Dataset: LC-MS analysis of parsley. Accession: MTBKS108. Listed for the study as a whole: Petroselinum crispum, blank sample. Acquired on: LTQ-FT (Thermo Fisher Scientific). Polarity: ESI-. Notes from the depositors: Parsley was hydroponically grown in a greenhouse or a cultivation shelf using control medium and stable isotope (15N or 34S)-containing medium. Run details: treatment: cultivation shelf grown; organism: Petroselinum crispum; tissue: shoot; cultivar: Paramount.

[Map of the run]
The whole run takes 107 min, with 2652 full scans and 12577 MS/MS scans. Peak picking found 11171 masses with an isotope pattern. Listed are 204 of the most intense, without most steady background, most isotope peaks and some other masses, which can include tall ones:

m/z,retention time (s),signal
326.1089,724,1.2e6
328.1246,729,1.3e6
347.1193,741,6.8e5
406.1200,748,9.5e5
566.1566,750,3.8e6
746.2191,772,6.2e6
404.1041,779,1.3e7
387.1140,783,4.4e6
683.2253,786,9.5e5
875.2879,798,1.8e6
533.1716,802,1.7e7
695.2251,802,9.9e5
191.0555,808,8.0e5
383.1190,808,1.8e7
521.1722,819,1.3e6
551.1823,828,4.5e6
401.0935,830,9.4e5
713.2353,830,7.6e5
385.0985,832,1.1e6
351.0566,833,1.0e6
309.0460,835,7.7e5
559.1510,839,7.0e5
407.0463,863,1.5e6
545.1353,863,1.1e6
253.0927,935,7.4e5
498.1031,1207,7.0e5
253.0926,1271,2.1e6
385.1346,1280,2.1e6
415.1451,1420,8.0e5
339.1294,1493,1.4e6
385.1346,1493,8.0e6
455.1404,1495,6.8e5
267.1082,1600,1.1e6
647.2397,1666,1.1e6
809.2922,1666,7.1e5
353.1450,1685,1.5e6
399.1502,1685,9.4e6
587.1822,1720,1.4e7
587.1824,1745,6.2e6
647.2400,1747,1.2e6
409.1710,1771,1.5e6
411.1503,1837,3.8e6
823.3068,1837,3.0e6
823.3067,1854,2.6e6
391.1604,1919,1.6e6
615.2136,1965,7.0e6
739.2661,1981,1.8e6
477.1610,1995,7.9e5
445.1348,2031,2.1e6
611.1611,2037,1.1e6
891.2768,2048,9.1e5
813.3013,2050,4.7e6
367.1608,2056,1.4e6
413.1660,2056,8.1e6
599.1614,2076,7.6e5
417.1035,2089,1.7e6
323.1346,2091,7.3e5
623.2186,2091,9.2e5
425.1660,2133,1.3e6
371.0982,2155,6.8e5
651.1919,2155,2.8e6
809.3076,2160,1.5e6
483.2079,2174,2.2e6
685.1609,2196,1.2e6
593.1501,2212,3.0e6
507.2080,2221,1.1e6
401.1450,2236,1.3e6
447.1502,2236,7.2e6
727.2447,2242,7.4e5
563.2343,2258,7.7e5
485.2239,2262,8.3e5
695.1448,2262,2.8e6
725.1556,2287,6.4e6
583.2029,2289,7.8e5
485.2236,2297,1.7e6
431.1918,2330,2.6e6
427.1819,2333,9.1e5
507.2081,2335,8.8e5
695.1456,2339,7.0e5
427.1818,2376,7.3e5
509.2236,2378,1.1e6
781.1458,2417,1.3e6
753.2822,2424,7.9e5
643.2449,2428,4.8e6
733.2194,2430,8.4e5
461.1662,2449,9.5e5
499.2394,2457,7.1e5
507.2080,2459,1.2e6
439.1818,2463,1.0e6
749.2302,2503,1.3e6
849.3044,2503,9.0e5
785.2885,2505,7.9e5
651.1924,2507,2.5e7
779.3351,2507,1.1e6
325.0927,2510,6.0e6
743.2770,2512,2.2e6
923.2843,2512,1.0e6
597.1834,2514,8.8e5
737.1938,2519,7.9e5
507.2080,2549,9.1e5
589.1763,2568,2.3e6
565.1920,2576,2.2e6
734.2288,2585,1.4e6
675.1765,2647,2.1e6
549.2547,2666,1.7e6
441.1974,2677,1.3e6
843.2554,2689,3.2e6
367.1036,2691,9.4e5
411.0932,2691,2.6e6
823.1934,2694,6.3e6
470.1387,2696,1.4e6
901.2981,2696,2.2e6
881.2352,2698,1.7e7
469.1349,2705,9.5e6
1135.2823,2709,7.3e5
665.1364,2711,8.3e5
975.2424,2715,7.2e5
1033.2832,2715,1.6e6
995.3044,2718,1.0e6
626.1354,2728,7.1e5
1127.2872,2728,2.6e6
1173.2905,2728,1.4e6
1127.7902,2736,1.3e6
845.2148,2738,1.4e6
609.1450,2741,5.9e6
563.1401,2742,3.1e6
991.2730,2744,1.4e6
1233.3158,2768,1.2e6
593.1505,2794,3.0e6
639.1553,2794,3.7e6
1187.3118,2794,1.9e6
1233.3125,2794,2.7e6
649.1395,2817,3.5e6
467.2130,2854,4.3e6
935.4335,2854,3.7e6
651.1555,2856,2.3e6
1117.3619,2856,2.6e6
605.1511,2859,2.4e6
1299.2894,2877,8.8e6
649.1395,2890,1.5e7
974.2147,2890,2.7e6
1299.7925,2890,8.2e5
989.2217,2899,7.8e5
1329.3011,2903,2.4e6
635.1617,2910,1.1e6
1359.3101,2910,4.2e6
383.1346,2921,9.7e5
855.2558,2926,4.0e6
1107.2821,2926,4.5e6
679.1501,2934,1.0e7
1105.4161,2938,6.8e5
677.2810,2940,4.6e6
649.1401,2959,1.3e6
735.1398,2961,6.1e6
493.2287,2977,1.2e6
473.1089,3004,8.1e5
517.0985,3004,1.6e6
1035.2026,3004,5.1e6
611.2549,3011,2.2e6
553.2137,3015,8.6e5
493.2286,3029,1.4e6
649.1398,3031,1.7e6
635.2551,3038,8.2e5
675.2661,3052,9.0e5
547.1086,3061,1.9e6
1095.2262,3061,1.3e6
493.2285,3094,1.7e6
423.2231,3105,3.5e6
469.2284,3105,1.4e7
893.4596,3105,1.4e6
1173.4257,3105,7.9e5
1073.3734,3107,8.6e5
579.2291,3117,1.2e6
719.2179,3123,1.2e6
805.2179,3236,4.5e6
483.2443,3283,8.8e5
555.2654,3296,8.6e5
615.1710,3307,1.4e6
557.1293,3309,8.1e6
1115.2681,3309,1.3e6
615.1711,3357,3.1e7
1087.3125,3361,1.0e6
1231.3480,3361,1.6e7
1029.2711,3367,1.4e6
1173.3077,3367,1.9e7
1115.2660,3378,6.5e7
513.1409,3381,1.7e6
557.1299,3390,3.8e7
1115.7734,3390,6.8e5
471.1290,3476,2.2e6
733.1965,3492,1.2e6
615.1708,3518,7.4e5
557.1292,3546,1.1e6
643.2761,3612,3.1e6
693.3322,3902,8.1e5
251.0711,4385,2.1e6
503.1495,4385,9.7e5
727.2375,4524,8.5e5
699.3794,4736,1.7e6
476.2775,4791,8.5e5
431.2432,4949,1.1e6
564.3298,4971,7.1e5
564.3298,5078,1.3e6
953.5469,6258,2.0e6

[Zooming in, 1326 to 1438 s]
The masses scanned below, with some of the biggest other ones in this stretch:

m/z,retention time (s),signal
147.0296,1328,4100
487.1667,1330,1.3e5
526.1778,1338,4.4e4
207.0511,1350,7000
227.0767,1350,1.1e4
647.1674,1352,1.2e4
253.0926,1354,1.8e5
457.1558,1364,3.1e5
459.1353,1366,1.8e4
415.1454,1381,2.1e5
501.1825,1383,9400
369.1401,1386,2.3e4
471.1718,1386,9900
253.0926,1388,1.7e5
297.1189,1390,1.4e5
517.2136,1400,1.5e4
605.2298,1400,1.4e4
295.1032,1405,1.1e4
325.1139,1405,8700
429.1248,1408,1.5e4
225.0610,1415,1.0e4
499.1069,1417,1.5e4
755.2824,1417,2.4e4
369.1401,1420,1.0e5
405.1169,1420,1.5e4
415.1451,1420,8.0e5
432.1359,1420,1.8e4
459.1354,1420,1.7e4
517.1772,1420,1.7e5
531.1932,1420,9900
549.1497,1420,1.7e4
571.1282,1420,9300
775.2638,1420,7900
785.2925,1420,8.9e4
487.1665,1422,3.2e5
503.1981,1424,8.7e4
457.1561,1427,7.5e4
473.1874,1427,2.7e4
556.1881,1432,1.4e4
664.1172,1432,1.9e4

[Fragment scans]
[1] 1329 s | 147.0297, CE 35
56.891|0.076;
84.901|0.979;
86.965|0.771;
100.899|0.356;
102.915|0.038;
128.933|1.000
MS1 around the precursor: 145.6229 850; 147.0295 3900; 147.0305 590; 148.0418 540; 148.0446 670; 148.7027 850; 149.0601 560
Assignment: Ion formula probably C5H7O5-. Much of the strong signal is not assigned to this ion.

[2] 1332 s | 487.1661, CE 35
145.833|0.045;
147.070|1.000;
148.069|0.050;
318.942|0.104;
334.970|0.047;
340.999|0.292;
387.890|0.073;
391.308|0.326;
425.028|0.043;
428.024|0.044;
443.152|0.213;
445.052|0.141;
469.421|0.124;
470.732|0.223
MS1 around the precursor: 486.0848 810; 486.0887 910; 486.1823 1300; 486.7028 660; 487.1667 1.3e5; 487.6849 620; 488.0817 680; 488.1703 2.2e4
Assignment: Ion formula probably C18H31O15-. Much of the strong signal is not assigned to this ion.

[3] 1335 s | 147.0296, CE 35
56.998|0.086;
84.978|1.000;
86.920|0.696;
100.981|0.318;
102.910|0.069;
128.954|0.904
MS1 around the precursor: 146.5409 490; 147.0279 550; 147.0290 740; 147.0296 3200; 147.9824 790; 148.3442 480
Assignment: Ion formula probably C5H7O5-. Much of the strong signal is not assigned to this ion.

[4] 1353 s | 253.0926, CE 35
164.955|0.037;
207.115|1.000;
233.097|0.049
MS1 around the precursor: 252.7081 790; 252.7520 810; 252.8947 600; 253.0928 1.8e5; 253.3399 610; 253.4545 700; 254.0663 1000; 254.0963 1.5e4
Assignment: Ion formula probably C9H17O8-. Much of the strong signal is not assigned to this ion.

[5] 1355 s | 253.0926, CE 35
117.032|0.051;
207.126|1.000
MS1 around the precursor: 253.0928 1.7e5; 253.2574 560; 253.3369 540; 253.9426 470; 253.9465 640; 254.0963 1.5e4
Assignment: Ion formula probably C9H17O8-. Much of the strong signal is not assigned to this ion.

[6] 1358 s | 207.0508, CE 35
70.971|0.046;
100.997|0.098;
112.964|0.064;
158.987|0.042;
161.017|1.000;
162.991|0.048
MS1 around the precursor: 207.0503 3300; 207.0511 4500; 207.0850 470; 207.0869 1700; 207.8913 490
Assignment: Ion formula probably C7H11O7-. This ion alone may not settle the call. Much of the strong signal is not assigned to this ion. The spectrum may be mixed.

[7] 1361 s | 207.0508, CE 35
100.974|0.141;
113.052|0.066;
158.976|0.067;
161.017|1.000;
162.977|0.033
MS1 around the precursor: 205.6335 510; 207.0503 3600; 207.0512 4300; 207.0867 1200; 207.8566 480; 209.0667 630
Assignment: Ion formula probably C7H11O7-. This ion alone may not settle the call. Much of the strong signal is not assigned to this ion. The spectrum may be mixed.

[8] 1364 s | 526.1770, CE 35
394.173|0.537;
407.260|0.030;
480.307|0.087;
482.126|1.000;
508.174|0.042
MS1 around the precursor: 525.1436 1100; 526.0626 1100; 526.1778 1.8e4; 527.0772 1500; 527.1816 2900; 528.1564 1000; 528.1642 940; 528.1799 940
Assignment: Formula candidates: C20H32NO15-, score 0.64; C33H24N3O4-, score 0.28. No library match.

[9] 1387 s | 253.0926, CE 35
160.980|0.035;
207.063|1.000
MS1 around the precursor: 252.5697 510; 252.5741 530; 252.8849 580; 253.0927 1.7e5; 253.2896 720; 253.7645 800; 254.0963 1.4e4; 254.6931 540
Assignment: Ion formula probably C9H17O8-. This scan alone may not settle the call. Much of the strong signal is not assigned to this ion.

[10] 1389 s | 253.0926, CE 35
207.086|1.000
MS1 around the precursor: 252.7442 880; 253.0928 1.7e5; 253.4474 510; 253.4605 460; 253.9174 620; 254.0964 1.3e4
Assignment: Ion formula probably C9H17O8-.

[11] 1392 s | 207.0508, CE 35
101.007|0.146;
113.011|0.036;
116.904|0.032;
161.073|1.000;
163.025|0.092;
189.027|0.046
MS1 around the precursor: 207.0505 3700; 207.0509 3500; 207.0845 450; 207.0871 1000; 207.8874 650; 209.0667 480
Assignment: Ion formula probably C7H11O7-. This ion alone may not settle the call. Much of the strong signal is not assigned to this ion. The spectrum may be mixed.

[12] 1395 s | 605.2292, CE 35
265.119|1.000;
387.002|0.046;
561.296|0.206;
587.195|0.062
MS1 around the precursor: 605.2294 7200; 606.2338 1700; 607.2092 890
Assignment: Formula: undetermined. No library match.

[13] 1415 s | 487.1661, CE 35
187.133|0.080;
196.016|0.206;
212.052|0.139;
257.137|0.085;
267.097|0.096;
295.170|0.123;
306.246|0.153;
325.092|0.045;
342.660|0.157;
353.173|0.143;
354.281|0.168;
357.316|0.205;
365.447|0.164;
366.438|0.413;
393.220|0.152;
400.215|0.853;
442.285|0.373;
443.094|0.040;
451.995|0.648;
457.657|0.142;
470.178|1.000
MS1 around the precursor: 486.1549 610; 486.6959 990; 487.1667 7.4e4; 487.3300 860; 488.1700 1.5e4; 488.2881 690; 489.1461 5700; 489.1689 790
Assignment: Ion formula probably C18H31O15-. This scan alone may not settle the call. Much of the strong signal is not assigned to this ion.

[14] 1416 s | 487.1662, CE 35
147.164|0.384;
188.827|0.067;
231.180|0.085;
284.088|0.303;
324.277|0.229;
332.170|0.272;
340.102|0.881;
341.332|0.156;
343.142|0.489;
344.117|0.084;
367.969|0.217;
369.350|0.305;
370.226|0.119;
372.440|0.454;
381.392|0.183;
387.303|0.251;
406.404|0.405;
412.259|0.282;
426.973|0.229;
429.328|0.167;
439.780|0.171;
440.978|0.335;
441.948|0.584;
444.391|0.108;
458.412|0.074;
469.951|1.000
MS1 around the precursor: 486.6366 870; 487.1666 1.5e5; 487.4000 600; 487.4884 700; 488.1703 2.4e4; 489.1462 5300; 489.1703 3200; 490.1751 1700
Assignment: Ion formula probably C18H31O15-. This scan alone may not settle the call. Much of the strong signal is not assigned to this ion.

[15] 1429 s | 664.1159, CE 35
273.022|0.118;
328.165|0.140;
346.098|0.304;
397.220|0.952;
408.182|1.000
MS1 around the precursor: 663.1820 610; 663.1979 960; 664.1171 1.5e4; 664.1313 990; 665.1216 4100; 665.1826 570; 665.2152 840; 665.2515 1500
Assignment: Formula candidates: C20H32N3O18P2-, score 0.84. The first would be C20H33N3O18P2 as [M-H]-. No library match.

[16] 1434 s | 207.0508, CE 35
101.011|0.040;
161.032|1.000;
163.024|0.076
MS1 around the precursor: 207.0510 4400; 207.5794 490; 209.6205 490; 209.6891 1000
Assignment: Ion formula probably C7H11O7-. Much of the strong signal is not assigned to this ion.

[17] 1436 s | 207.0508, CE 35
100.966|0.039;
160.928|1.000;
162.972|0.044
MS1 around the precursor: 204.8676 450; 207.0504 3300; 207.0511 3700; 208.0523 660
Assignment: Ion formula probably C7H11O7-. This scan alone may not settle the call. Much of the strong signal is not assigned to this ion.

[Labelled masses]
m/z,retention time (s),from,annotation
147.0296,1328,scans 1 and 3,tentatively C5H7O5- (the spectrum may be mixed)
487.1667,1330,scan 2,tentatively C18H31O15- (the spectrum may be mixed)
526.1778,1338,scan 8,no label
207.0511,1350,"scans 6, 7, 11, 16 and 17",tentatively C7H11O7- (the spectrum may be mixed)
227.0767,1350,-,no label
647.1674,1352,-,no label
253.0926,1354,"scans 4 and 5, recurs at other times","tentatively C9H17O8- (the spectrum may be mixed) (perhaps background, or a peak's tail)"
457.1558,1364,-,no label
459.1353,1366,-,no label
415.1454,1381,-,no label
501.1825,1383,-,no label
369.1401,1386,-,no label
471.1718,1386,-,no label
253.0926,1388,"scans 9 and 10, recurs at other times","tentatively C9H17O8- (the spectrum may be mixed) (perhaps background, or a peak's tail)"
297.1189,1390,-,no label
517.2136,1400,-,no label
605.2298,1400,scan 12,no label
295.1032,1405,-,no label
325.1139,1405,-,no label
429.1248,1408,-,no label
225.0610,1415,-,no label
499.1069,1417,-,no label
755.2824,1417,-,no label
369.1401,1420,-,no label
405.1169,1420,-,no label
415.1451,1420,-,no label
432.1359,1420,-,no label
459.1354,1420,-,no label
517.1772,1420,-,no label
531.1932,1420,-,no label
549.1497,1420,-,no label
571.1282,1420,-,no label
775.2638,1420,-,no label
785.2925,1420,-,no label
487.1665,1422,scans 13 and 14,tentatively C18H31O15- (the spectrum may be mixed)
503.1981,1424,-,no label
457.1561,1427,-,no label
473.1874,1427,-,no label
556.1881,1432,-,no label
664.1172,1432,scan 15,no label